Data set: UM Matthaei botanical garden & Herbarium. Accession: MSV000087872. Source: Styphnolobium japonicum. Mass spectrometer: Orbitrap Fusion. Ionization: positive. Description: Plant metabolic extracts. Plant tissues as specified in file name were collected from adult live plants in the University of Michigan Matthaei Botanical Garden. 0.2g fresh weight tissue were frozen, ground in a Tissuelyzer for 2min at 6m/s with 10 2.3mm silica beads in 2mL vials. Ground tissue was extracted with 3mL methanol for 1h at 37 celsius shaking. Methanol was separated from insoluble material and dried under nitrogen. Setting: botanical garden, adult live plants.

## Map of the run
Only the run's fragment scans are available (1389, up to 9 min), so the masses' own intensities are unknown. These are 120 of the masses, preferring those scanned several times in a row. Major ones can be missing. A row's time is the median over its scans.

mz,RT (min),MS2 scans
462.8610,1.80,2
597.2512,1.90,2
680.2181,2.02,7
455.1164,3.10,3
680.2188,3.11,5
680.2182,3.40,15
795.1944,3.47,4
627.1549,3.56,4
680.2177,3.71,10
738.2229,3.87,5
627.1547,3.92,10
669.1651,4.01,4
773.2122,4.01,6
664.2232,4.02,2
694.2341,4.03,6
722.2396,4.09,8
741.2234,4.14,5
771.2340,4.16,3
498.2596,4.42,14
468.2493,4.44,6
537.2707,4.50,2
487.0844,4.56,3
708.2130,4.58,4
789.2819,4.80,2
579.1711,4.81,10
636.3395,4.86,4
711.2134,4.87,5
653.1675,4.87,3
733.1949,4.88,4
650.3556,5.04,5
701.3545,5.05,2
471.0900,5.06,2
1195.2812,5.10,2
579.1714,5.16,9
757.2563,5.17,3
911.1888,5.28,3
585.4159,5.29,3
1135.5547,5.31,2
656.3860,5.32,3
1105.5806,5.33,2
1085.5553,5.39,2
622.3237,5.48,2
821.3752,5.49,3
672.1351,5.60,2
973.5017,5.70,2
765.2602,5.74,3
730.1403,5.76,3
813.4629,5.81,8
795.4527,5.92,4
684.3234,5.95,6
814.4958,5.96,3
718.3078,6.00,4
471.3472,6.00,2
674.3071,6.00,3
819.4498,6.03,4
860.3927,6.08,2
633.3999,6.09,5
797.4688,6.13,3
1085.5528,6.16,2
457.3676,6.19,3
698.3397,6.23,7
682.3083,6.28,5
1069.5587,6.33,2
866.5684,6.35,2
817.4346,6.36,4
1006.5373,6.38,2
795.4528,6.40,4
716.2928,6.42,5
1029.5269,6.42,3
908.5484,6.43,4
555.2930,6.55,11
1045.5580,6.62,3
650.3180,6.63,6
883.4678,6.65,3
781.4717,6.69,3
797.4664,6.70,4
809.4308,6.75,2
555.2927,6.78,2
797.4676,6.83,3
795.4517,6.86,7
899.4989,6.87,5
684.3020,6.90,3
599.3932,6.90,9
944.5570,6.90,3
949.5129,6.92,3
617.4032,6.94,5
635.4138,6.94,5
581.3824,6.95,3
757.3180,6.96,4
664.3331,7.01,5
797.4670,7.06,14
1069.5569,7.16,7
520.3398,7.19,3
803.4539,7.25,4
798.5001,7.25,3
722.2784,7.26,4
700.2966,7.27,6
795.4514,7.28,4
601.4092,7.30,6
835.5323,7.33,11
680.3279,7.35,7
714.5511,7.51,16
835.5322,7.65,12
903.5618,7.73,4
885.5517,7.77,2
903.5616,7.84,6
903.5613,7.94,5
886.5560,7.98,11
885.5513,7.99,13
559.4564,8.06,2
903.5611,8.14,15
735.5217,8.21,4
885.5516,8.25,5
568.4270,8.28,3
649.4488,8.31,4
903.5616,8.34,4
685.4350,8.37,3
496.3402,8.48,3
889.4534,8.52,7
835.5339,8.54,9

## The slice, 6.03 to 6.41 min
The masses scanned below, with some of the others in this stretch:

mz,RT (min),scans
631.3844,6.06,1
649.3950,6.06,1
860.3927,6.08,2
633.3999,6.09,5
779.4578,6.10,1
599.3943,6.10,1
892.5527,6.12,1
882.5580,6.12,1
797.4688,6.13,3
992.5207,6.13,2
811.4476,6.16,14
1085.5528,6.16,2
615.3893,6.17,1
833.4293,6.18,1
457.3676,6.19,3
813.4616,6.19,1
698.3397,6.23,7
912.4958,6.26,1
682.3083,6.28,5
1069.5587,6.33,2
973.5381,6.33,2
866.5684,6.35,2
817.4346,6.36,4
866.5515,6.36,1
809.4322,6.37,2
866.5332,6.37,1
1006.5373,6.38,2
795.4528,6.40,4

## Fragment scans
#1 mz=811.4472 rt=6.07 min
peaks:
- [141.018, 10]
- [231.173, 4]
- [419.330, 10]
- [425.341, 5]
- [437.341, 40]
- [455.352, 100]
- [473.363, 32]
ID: Ion C42H67O15+, likely [M+H]+ of C42H66O15; structure open.
Chance of each structure for C42H66O15 [M+H]+:
- Azukisaponin III, CC1(C(=O)O)CCC2(C)CCC3(C)C(=CCC4C5(C)CCC(OC6OC(C(=O)O)C(O)C(O)C6OC6OC(CO)C(O)C(O)C6O)C(C)(CO)C5CCC43C)C2C1, p=0.12
- something else, p=0.88
Peak formulas, by exact mass:
- 141.018 = C6H5O4+
- 425.341 = C29H45O2+
- 437.341 = C30H45O2+
- 455.352 = C30H47O3+
- 473.363 = C30H49O4+

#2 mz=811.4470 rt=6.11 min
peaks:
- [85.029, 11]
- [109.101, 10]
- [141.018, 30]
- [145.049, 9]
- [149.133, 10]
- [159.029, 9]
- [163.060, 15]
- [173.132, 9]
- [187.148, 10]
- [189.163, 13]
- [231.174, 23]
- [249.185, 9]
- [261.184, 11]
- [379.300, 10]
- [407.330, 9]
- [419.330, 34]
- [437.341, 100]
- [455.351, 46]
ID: Ion C42H67O15+, likely [M+H]+ of C42H66O15; structure open.
Chance of each structure for C42H66O15 [M+H]+:
- Azukisaponin III, CC1(C(=O)O)CCC2(C)CCC3(C)C(=CCC4C5(C)CCC(OC6OC(C(=O)O)C(O)C(O)C6OC6OC(CO)C(O)C(O)C6O)C(C)(CO)C5CCC43C)C2C1, p=0.12
- something else, p=0.88
Peak formulas, by exact mass:
- 85.029 = C4H5O2+
- 109.101 = C8H13+
- 141.018 = C6H5O4+
- 145.049 = C6H9O4+
- 149.133 = C11H17+
- 159.029 = C6H7O5+
- 163.060 = C6H11O5+
- 173.132 = C13H17+
- 187.148 = C14H19+
- 189.163 = C14H21+
- 231.174 = C16H23O+
- 249.185 = C16H25O2+
- 379.300 = C27H39O+
- 407.330 = C29H43O+
- 419.330 = C30H43O+
- 437.341 = C30H45O2+
- 455.351 = C30H47O3+

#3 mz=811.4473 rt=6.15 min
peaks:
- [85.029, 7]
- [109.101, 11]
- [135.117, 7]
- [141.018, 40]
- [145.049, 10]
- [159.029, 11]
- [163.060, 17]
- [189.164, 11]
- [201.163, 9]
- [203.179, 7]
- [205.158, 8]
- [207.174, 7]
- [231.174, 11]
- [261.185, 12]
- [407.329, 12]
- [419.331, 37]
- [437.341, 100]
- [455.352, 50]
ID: Ion C42H67O15+, likely [M+H]+ of C42H66O15; structure open.
Chance of each structure for C42H66O15 [M+H]+:
- Azukisaponin III, CC1(C(=O)O)CCC2(C)CCC3(C)C(=CCC4C5(C)CCC(OC6OC(C(=O)O)C(O)C(O)C6OC6OC(CO)C(O)C(O)C6O)C(C)(CO)C5CCC43C)C2C1, p=0.12
- something else, p=0.88
Peak formulas, by exact mass:
- 85.029 = C4H5O2+
- 109.101 = C8H13+
- 135.117 = C10H15+
- 141.018 = C6H5O4+
- 145.049 = C6H9O4+
- 159.029 = C6H7O5+
- 163.060 = C6H11O5+
- 189.164 = C14H21+
- 203.179 = C15H23+
- 205.158 = C14H21O+
- 207.174 = C14H23O+
- 231.174 = C16H23O+
- 261.185 = C17H25O2+
- 419.331 = C30H43O+
- 437.341 = C30H45O2+
- 455.352 = C30H47O3+

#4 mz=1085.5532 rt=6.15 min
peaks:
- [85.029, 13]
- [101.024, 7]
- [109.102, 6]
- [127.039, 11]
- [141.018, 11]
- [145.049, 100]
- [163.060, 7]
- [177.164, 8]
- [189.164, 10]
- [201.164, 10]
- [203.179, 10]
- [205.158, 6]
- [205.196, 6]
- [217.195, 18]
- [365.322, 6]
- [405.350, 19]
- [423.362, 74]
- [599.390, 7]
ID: [M+H]+ of C54H84O22; a weak lead is CC1=C(O)C(=O)CC(OC2CC(C)(C)CC3C4=CCC5C6(C)CCC(OC7OC(C(=O)O)C(O)C(O)C7OC7OC(CO)C(O)C(O)C7OC7OC(CO)C(O)C(O)C7O)C(C)(CO)C6CCC5(C)C4(C)CCC23C)O1 or something close to it.
Peak formulas, by exact mass:
- 85.029 = C4H5O2+
- 101.024 = C4H5O3+
- 109.102 = C8H13+
- 127.039 = C6H7O3+
- 141.018 = C6H5O4+
- 145.049 = C6H9O4+
- 163.060 = C6H11O5+
- 177.164 = C13H21+
- 189.164 = C14H21+
- 201.164 = C15H21+
- 203.179 = C15H23+
- 205.196 = C15H25+
- 217.195 = C16H25+
- 365.322 = C27H41+
- 423.362 = C30H47O+

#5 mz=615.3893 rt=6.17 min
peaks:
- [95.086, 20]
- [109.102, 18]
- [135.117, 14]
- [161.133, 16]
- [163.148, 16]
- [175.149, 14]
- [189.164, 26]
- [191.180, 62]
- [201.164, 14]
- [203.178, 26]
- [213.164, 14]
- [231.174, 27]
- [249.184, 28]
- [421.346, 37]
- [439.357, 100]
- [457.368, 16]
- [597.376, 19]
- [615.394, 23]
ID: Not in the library, but it fragments like a known compound (CC(=O)OCC1(C)C(OC(C)=O)CCC2(C)CC3CCC4=C(CC(=O)C5C4(C)CCC(OC(C)=O)C5(C)C)CC3(C)CC21) offset by +15.9949 = +O. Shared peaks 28, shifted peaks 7. That gives C36H54O8 ([M+H]+). Treat the relationship as a lead only.
Peak formulas, by exact mass:
- 95.086 = C7H11+
- 109.102 = C8H13+
- 135.117 = C10H15+
- 161.133 = C12H17+
- 163.148 = C12H19+
- 175.149 = C13H19+
- 189.164 = C14H21+
- 191.180 = C14H23+
- 201.164 = C15H21+
- 213.164 = C16H21+
- 231.174 = C16H23O+
- 421.346 = C30H45O+
- 439.357 = C30H47O2+
- 615.394 = C36H55O8+ (precursor)

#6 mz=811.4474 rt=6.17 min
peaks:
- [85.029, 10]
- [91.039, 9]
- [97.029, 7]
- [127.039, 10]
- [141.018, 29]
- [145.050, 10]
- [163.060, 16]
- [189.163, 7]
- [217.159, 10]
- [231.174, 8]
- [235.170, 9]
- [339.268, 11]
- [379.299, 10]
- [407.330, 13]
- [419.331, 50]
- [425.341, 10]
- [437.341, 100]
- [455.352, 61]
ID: Ion C42H67O15+, likely [M+H]+ of C42H66O15; structure open.
Chance of each structure for C42H66O15 [M+H]+:
- Azukisaponin III, CC1(C(=O)O)CCC2(C)CCC3(C)C(=CCC4C5(C)CCC(OC6OC(C(=O)O)C(O)C(O)C6OC6OC(CO)C(O)C(O)C6O)C(C)(CO)C5CCC43C)C2C1, p=0.12
- something else, p=0.88
Peak formulas, by exact mass:
- 85.029 = C4H5O2+
- 91.039 = C3H7O3+
- 97.029 = C5H5O2+
- 127.039 = C6H7O3+
- 141.018 = C6H5O4+
- 145.050 = C6H9O4+
- 163.060 = C6H11O5+
- 189.163 = C14H21+
- 217.159 = C15H21O+
- 231.174 = C16H23O+
- 235.170 = C15H23O2+
- 339.268 = C24H35O+
- 379.299 = C27H39O+
- 407.330 = C29H43O+
- 419.331 = C30H43O+
- 425.341 = C29H45O2+
- 437.341 = C30H45O2+
- 455.352 = C30H47O3+

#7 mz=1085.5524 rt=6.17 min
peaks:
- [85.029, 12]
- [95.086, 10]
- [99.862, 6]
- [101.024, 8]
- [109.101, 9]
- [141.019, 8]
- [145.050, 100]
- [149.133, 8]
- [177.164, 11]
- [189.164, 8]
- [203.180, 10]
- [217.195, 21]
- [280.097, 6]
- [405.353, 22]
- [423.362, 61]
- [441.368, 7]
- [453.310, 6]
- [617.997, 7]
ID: Ion C54H85O22+, likely [M+H]+ of C54H84O22; structure open.
Peak formulas, by exact mass:
- 85.029 = C4H5O2+
- 95.086 = C7H11+
- 101.024 = C4H5O3+
- 109.101 = C8H13+
- 141.019 = C6H5O4+
- 145.050 = C6H9O4+
- 149.133 = C11H17+
- 177.164 = C13H21+
- 189.164 = C14H21+
- 203.180 = C15H23+
- 217.195 = C16H25+
- 405.353 = C30H45+
- 423.362 = C30H47O+

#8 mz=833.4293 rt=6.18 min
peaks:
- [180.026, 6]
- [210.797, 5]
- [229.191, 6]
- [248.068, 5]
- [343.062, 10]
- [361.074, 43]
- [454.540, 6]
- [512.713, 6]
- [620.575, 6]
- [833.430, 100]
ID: Best ion formula, uncertain: C42H66NaO15+.
Chance of each structure for C42H66O15 [M+Na]+:
- CC1(C)CCC2(C(=O)O)CCC3(C)C(=CCC4C5(C)CCC(OC6OC(C(=O)O)C(O)C(O)C6OC6OC(CO)C(O)C(O)C6O)C(C)(CO)C5CCC43C)C2C1, p=0.23
- CC1(C)CCC2(C(=O)OC3OC(CO)C(O)C(OC4OC(C(=O)O)C(O)C(O)C4O)C3O)CCC3(C)C(=CCC4C5(C)CCC(O)C(C)(CO)C5CCC43C)C2C1, p=0.08
- Azukisaponin III, CC1(C(=O)O)CCC2(C)CCC3(C)C(=CCC4C5(C)CCC(OC6OC(C(=O)O)C(O)C(O)C6OC6OC(CO)C(O)C(O)C6O)C(C)(CO)C5CCC43C)C2C1, p=0.06
- CC1(C)CCC2(C(=O)O)CCC3(C)C(=CCC4C5(C)CCC(OC6OC(CO)C(O)C(O)C6OC6OC(C(=O)OO)C(O)C(O)C6O)C(C)(C)C5CCC43C)C2C1, p=0.03
- C=C(C)C1CCC2(C(=O)O)CCC3(C)C(CCC4C5(C)CCC(OC6OC(C(=O)O)C(O)C(OC7OC(CO)C(O)C(O)C7O)C6O)C(C)(CO)C5CCC43C)C12, p=0.03
- something else, p=0.57
Peak formulas, by exact mass:
- 248.068 = C13H12O5+•
- 361.074 = C12H18NaO11+
- 833.430 = C42H66NaO15+ (precursor)

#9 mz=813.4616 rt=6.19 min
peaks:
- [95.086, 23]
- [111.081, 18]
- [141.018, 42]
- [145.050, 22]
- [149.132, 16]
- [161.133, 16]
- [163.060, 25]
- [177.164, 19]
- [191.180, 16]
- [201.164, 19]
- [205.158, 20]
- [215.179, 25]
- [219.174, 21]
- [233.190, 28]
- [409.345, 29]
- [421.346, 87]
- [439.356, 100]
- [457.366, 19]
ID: [M+H]+ of C42H68O15; a weak lead is Kudzusaponin SA1, CC1(C)CC2C3=CCC4C5(C)CCC(OC6OC(C(=O)O)C(O)C(O)C6OC6OC(CO)C(O)C(O)C6O)C(C)(CO)C5CCC4(C)C3(C)CCC2(C)C(O)C1O or something close to it.
Chance of each structure for C42H68O15 [M+H]+:
- Kudzusaponin SA1, CC1(C)CC2C3=CCC4C5(C)CCC(OC6OC(C(=O)O)C(O)C(O)C6OC6OC(CO)C(O)C(O)C6O)C(C)(CO)C5CCC4(C)C3(C)CCC2(C)C(O)C1O, p=0.16
- something else, p=0.84
Peak formulas, by exact mass:
- 95.086 = C7H11+
- 111.081 = C7H11O+
- 141.018 = C6H5O4+
- 145.050 = C6H9O4+
- 149.132 = C11H17+
- 161.133 = C12H17+
- 163.060 = C6H11O5+
- 177.164 = C13H21+
- 191.180 = C14H23+
- 201.164 = C15H21+
- 205.158 = C14H21O+
- 215.179 = C16H23+
- 219.174 = C15H23O+
- 233.190 = C16H25O+
- 421.346 = C30H45O+
- 439.356 = C30H47O2+

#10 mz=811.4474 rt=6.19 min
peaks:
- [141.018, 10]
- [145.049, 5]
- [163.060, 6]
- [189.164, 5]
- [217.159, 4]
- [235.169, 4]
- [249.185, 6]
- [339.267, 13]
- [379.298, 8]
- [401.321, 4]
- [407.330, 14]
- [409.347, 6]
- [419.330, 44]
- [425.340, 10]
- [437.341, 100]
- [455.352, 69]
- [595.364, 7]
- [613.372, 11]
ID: [M+H]+ of C42H66O15; a weak lead is CC1(C)CC(O)C2(C=O)CCC3(C)C(=CCC4C5(C)CCC(OC6OC(C(=O)O)C(O)C(O)C6OC6OC(CO)C(O)C(O)C6O)C(C)(CO)C5CCC43C)C2C1 or something close to it.
Peak formulas, by exact mass:
- 141.018 = C6H5O4+
- 145.049 = C6H9O4+
- 163.060 = C6H11O5+
- 189.164 = C14H21+
- 217.159 = C15H21O+
- 235.169 = C15H23O2+
- 249.185 = C16H25O2+
- 401.321 = C30H41+
- 409.347 = C29H45O+
- 419.330 = C30H43O+
- 437.341 = C30H45O2+
- 455.352 = C30H47O3+

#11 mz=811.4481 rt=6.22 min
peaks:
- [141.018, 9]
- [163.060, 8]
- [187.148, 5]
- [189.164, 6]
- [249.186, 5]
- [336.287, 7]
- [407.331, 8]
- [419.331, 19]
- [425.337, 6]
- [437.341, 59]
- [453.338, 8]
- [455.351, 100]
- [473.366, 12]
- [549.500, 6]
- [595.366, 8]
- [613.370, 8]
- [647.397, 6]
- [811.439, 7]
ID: [M+H]+ of C42H66O15; a weak lead is CC1(C)CC(O)C2(C=O)CCC3(C)C(=CCC4C5(C)CCC(OC6OC(C(=O)O)C(O)C(O)C6OC6OC(CO)C(O)C(O)C6O)C(C)(CO)C5CCC43C)C2C1 or something close to it.
Peak formulas, by exact mass:
- 141.018 = C6H5O4+
- 163.060 = C6H11O5+
- 187.148 = C14H19+
- 189.164 = C14H21+
- 249.186 = C16H25O2+
- 407.331 = C29H43O+
- 419.331 = C30H43O+
- 437.341 = C30H45O2+
- 453.338 = C30H45O3+
- 455.351 = C30H47O3+
- 473.366 = C30H49O4+
- 647.397 = C40H55O7+

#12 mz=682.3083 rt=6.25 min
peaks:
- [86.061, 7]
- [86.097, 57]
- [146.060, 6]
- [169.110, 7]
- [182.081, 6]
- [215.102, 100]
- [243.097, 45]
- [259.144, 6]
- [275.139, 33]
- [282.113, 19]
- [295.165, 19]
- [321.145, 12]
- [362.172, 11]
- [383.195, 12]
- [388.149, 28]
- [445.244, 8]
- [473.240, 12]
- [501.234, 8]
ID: Best ion formula, uncertain: C33H48NO14+. Another ion of the same compound would help confirm this.

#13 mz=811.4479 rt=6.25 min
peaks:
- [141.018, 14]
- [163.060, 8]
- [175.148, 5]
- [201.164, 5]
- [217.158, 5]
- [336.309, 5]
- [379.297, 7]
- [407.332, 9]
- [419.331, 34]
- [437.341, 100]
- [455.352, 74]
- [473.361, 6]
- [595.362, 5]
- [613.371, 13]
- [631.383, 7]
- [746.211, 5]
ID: [M+H]+ of C42H66O15; a weak lead is CC1(C)CC(O)C2(C=O)CCC3(C)C(=CCC4C5(C)CCC(OC6OC(C(=O)O)C(O)C(O)C6OC6OC(CO)C(O)C(O)C6O)C(C)(CO)C5CCC43C)C2C1 or something close to it.
Peak formulas, by exact mass:
- 141.018 = C6H5O4+
- 163.060 = C6H11O5+
- 175.148 = C13H19+
- 201.164 = C15H21+
- 217.158 = C15H21O+
- 407.332 = C29H43O+
- 419.331 = C30H43O+
- 437.341 = C30H45O2+
- 455.352 = C30H47O3+
- 631.383 = C36H55O9+

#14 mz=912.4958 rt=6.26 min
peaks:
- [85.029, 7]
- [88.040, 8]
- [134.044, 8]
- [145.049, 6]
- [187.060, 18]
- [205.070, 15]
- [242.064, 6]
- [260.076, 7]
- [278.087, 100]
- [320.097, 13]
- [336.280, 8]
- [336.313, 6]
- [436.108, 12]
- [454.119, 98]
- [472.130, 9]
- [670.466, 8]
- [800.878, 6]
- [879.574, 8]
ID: Best ion formula, uncertain: C46H74NO17+.
Peak formulas, by exact mass:
- 85.029 = C4H5O2+
- 145.049 = C6H9O4+
- 187.060 = C8H11O5+
- 205.070 = C8H13O6+
- 260.076 = C10H14NO7+
- 278.087 = C10H16NO8+
- 320.097 = C12H18NO9+
- 454.119 = C16H24NO14+
- 472.130 = C16H26NO15+

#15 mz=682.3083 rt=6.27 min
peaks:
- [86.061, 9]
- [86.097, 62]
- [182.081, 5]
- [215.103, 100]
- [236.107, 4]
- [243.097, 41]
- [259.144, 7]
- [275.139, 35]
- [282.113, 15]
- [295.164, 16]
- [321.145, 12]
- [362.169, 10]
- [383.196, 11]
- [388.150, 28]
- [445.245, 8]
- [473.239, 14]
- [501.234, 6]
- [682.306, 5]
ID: Best ion formula, uncertain: C33H48NO14+. Another ion of the same compound would help confirm this.

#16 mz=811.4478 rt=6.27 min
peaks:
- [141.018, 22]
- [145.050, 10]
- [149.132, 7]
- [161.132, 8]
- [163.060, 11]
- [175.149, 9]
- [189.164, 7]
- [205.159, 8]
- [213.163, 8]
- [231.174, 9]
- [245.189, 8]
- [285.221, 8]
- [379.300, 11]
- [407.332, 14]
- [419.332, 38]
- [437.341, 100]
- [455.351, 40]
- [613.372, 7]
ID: Ion C42H67O15+, likely [M+H]+ of C42H66O15; structure open.
Chance of each structure for C42H66O15 [M+H]+:
- Azukisaponin III, CC1(C(=O)O)CCC2(C)CCC3(C)C(=CCC4C5(C)CCC(OC6OC(C(=O)O)C(O)C(O)C6OC6OC(CO)C(O)C(O)C6O)C(C)(CO)C5CCC43C)C2C1, p=0.12
- something else, p=0.88
Peak formulas, by exact mass:
- 141.018 = C6H5O4+
- 145.050 = C6H9O4+
- 149.132 = C11H17+
- 161.132 = C12H17+
- 163.060 = C6H11O5+
- 175.149 = C13H19+
- 189.164 = C14H21+
- 205.159 = C14H21O+
- 213.163 = C16H21+
- 231.174 = C16H23O+
- 285.221 = C20H29O+
- 379.300 = C27H39O+
- 407.332 = C29H43O+
- 419.332 = C30H43O+
- 437.341 = C30H45O2+
- 455.351 = C30H47O3+

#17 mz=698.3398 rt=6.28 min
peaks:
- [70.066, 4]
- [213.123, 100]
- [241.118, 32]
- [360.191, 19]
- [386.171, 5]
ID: Tentative formulas, best first: C38H49N3NaO8+ 0.32.

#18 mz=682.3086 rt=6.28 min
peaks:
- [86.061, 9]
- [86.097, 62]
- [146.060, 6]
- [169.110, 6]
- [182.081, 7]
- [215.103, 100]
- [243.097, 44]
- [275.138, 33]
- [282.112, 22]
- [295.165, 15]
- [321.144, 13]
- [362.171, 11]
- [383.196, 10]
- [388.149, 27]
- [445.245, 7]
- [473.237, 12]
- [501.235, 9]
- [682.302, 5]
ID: Best ion formula, uncertain: C33H48NO14+. Another ion of the same compound would help confirm this.

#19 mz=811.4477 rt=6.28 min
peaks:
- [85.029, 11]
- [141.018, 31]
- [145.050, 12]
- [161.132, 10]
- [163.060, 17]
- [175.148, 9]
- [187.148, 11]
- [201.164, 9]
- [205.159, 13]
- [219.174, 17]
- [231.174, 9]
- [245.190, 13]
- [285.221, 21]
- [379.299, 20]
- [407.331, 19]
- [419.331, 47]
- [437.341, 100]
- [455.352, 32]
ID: Ion C42H67O15+, likely [M+H]+ of C42H66O15; structure open.
Chance of each structure for C42H66O15 [M+H]+:
- Azukisaponin III, CC1(C(=O)O)CCC2(C)CCC3(C)C(=CCC4C5(C)CCC(OC6OC(C(=O)O)C(O)C(O)C6OC6OC(CO)C(O)C(O)C6O)C(C)(CO)C5CCC43C)C2C1, p=0.12
- something else, p=0.88
Peak formulas, by exact mass:
- 85.029 = C4H5O2+
- 141.018 = C6H5O4+
- 145.050 = C6H9O4+
- 161.132 = C12H17+
- 163.060 = C6H11O5+
- 175.148 = C13H19+
- 187.148 = C14H19+
- 201.164 = C15H21+
- 205.159 = C14H21O+
- 219.174 = C15H23O+
- 231.174 = C16H23O+
- 245.190 = C17H25O+
- 285.221 = C20H29O+
- 379.299 = C27H39O+
- 407.331 = C29H43O+
- 419.331 = C30H43O+
- 437.341 = C30H45O2+
- 455.352 = C30H47O3+

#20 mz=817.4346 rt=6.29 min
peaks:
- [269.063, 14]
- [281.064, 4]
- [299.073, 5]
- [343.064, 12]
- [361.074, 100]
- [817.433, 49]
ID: [M+Na]+ of C42H66O14: Zingibroside R1, CC1(C)CCC2(C(=O)O)CCC3(C)C(=CCC4C5(C)CCC(OC6OC(C(=O)O)C(O)C(O)C6OC6OC(CO)C(O)C(O)C6O)C(C)(C)C5CCC43C)C2C1, or an isomer much like it.
Chance of each structure for C42H66O14 [M+Na]+:
- Zingibroside R1, CC1(C)CCC2(C(=O)O)CCC3(C)C(=CCC4C5(C)CCC(OC6OC(C(=O)O)C(O)C(O)C6OC6OC(CO)C(O)C(O)C6O)C(C)(C)C5CCC43C)C2C1, p=0.27
- CC1(C)CC(=O)C2(C)CCC3(C)C(=CCC4C5(C)CCC(OC6OC(C(=O)O)C(O)C(O)C6OC6OC(CO)C(O)C(O)C6O)C(C)(CO)C5CCC43C)C2C1, p=0.06
- Calendulaglycoside E, CC1(C)CCC2(C(=O)O)CCC3(C)C(=CCC4C5(C)CCC(OC6OC(C(=O)O)C(OC7OC(CO)C(O)C(O)C7O)C(O)C6O)C(C)(C)C5CCC43C)C2C1, p=0.06
- CC1(C)CCC2(C(=O)O)CCC3(C)C(=CCC4C5(C)CCC(OC6OC(C(=O)O)C(O)C(OC7OC(CO)C(O)C(O)C7O)C6O)C(C)(C)C5CCC43C)C2C1, p=0.04
- something else, p=0.57
Peak formulas, by exact mass:
- 269.063 = C10H14NaO7+
- 281.064 = C11H14NaO7+
- 343.064 = C12H16NaO10+
- 361.074 = C12H18NaO11+
- 817.433 = C42H66NaO14+ (precursor)

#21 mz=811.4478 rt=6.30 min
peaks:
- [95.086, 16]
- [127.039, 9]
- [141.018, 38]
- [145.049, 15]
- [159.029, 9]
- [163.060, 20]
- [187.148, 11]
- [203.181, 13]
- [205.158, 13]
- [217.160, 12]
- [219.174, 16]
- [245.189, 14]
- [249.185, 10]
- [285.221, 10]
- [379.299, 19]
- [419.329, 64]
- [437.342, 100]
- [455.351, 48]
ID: Ion C42H67O15+, likely [M+H]+ of C42H66O15; structure open.
Chance of each structure for C42H66O15 [M+H]+:
- Azukisaponin III, CC1(C(=O)O)CCC2(C)CCC3(C)C(=CCC4C5(C)CCC(OC6OC(C(=O)O)C(O)C(O)C6OC6OC(CO)C(O)C(O)C6O)C(C)(CO)C5CCC43C)C2C1, p=0.12
- something else, p=0.88
Peak formulas, by exact mass:
- 95.086 = C7H11+
- 127.039 = C6H7O3+
- 141.018 = C6H5O4+
- 145.049 = C6H9O4+
- 159.029 = C6H7O5+
- 163.060 = C6H11O5+
- 187.148 = C14H19+
- 217.160 = C15H21O+
- 219.174 = C15H23O+
- 249.185 = C16H25O2+
- 285.221 = C20H29O+
- 379.299 = C27H39O+
- 437.342 = C30H45O2+

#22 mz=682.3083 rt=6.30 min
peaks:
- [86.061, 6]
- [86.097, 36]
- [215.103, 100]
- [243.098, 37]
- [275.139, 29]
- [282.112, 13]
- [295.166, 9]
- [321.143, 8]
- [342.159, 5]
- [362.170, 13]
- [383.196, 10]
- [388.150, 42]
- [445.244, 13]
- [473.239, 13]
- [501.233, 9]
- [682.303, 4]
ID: Best ion formula, uncertain: C33H48NO14+. Another ion of the same compound would help confirm this.

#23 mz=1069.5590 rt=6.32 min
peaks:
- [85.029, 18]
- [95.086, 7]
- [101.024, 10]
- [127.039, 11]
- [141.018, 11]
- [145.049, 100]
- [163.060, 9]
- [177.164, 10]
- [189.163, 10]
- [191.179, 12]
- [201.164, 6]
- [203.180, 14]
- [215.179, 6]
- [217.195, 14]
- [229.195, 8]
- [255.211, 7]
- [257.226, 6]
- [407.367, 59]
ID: [M+H]+ of C54H84O21; a weak lead is Soyasaponin bg, CC1=C(O)C(=O)CC(OC2CC(C)(C)CC3C4=CCC5C6(C)CCC(OC7OC(C(=O)O)C(O)C(O)C7OC7OC(CO)C(O)C(O)C7OC7OC(C)C(O)C(O)C7O)C(C)(CO)C6CCC5(C)C4(C)CCC23C)O1 or something close to it.
Peak formulas, by exact mass:
- 85.029 = C4H5O2+
- 95.086 = C7H11+
- 101.024 = C4H5O3+
- 127.039 = C6H7O3+
- 141.018 = C6H5O4+
- 145.049 = C6H9O4+
- 163.060 = C6H11O5+
- 177.164 = C13H21+
- 189.163 = C14H21+
- 191.179 = C14H23+
- 201.164 = C15H21+
- 203.180 = C15H23+
- 215.179 = C16H23+
- 217.195 = C16H25+
- 229.195 = C17H25+
- 255.211 = C19H27+
- 257.226 = C19H29+
- 407.367 = C30H47+

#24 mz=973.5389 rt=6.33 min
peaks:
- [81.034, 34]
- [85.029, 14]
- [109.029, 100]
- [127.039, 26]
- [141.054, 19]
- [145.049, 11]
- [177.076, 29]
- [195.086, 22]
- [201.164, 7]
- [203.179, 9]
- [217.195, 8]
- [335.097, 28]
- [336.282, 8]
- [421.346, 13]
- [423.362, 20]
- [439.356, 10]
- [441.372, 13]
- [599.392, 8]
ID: Best ion formula, uncertain: C49H81O19+.
Peak formulas, by exact mass:
- 81.034 = C5H5O+
- 85.029 = C4H5O2+
- 109.029 = C6H5O2+
- 127.039 = C6H7O3+
- 141.054 = C7H9O3+
- 145.049 = C6H9O4+
- 177.076 = C7H13O5+
- 195.086 = C7H15O6+
- 201.164 = C15H21+
- 203.179 = C15H23+
- 217.195 = C16H25+
- 421.346 = C30H45O+
- 423.362 = C30H47O+

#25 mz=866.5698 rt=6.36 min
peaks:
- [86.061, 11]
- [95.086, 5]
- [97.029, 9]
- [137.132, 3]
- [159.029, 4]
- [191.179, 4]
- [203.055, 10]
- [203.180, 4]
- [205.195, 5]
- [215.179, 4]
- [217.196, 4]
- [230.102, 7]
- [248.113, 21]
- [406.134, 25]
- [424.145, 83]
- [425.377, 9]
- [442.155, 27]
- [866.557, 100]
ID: Fragments with one fitting formula: 97.029 C5H5O2+, 95.086 C7H11+, 86.061 C4H8NO+.

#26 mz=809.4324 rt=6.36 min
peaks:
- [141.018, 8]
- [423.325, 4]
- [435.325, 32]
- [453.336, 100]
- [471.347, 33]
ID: Composition C42H65O15+; not identified further.
Chance of each structure for C42H64O15 [M+H]+:
- CC12CC(OC1=O)C1(C)CCC3(C)C(=CCC4C5(C)CCC(OC6OC(C(=O)O)C(O)C(O)C6OC6OC(CO)C(O)C(O)C6O)C(C)(CO)C5CCC43C)C1C2, p=0.26
- CC1(C(=O)O)CCC2(C)CCC3(C)C(=C2C1)C=CC1C2(C)CCC(OC4OC(C(=O)O)C(O)C(O)C4OC4OC(CO)C(O)C(O)C4O)C(C)(CO)C2CCC13C (in silico), p=0.07
- something else, p=0.67
Peak formulas, by exact mass:
- 141.018 = C6H5O4+
- 423.325 = C29H43O2+
- 435.325 = C30H43O2+
- 453.336 = C30H45O3+
- 471.347 = C30H47O4+

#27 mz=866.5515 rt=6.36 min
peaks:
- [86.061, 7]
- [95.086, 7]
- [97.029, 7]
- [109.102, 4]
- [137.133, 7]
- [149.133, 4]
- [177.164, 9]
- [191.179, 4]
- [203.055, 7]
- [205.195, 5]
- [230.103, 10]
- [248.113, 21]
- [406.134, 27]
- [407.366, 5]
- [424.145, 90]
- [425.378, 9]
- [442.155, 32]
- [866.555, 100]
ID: Fragments with one fitting formula: 137.133 C10H17+, 97.029 C5H5O2+, 95.086 C7H11+, 86.061 C4H8NO+.

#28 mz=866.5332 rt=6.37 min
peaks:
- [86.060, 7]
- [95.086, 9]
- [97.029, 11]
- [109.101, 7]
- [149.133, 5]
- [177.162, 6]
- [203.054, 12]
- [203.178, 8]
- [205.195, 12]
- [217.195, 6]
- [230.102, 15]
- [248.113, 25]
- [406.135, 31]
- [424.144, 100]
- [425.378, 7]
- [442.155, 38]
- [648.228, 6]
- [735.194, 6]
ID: Fragments with one fitting formula: 109.101 C8H13+, 97.029 C5H5O2+, 95.086 C7H11+, 86.060 C4H8NO+.

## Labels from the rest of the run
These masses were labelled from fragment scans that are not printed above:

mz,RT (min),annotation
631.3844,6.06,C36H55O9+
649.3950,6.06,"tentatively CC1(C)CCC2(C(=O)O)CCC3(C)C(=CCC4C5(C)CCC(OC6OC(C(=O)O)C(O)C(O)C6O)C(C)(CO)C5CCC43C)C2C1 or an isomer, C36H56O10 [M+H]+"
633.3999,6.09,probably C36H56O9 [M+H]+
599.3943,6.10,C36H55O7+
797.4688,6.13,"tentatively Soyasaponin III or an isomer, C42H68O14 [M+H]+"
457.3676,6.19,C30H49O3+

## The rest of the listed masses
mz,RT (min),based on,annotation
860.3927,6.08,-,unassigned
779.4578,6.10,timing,probably [M+H-H2O]+ of the molecule that gives 797.4688 (tentatively Soyasaponin III or an isomer)
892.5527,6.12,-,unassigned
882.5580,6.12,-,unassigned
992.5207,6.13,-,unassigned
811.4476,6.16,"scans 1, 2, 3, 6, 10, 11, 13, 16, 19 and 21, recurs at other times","tentatively CC1(C)CC(O)C2(C=O)CCC3(C)C(=CCC4C5(C)CCC(OC6OC(C(=O)O)C(O)C(O)C6OC6OC(CO)C(O)C(O)C6O)C(C)(CO)C5CCC43C)C2C1 or an isomer, C42H66O15 [M+H]+ (perhaps background, or a peak's tail)"
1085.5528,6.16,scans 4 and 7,"tentatively CC1=C(O)C(=O)CC(OC2CC(C)(C)CC3C4=CCC5C6(C)CCC(OC7OC(C(=O)O)C(O)C(O)C7OC7OC(CO)C(O)C(O)C7OC7OC(CO)C(O)C(O)C7O)C(C)(CO)C6CCC5(C)C4(C)CCC23C)O1 or an isomer, C54H84O22 [M+H]+"
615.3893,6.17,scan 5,probably C36H54O8 [M+H]+
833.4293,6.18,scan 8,tentatively C42H66NaO15+
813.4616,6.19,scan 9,"tentatively Kudzusaponin SA1 or an isomer, C42H68O15 [M+H]+"
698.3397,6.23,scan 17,unassigned
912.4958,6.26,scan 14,tentatively C46H74NO17+
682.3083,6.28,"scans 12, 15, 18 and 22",tentatively C33H48NO14+
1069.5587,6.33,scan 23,"tentatively Soyasaponin bg or an isomer, C54H84O21 [M+H]+"
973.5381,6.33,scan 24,tentatively C49H81O19+
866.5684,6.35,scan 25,unassigned
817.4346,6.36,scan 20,"Zingibroside R1 or an isomer, C42H66O14 [M+Na]+"
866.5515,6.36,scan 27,unassigned
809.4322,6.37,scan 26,C42H65O15+
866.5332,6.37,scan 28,unassigned
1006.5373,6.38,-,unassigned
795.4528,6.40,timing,probably [M+H]+ of the molecule that gives 817.4346 (Zingibroside R1 or an isomer)

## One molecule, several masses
- At 6.13 min, 2 masses probably come from one molecule, tentatively Soyasaponin III or an isomer (C42H68O14): 797.4688 [M+H]+ and 779.4578 [M+H-H2O]+.
- At 6.36 min, 2 masses probably come from one molecule, Zingibroside R1 or an isomer (C42H66O14): 817.4346 [M+Na]+ and 795.4528 [M+H]+.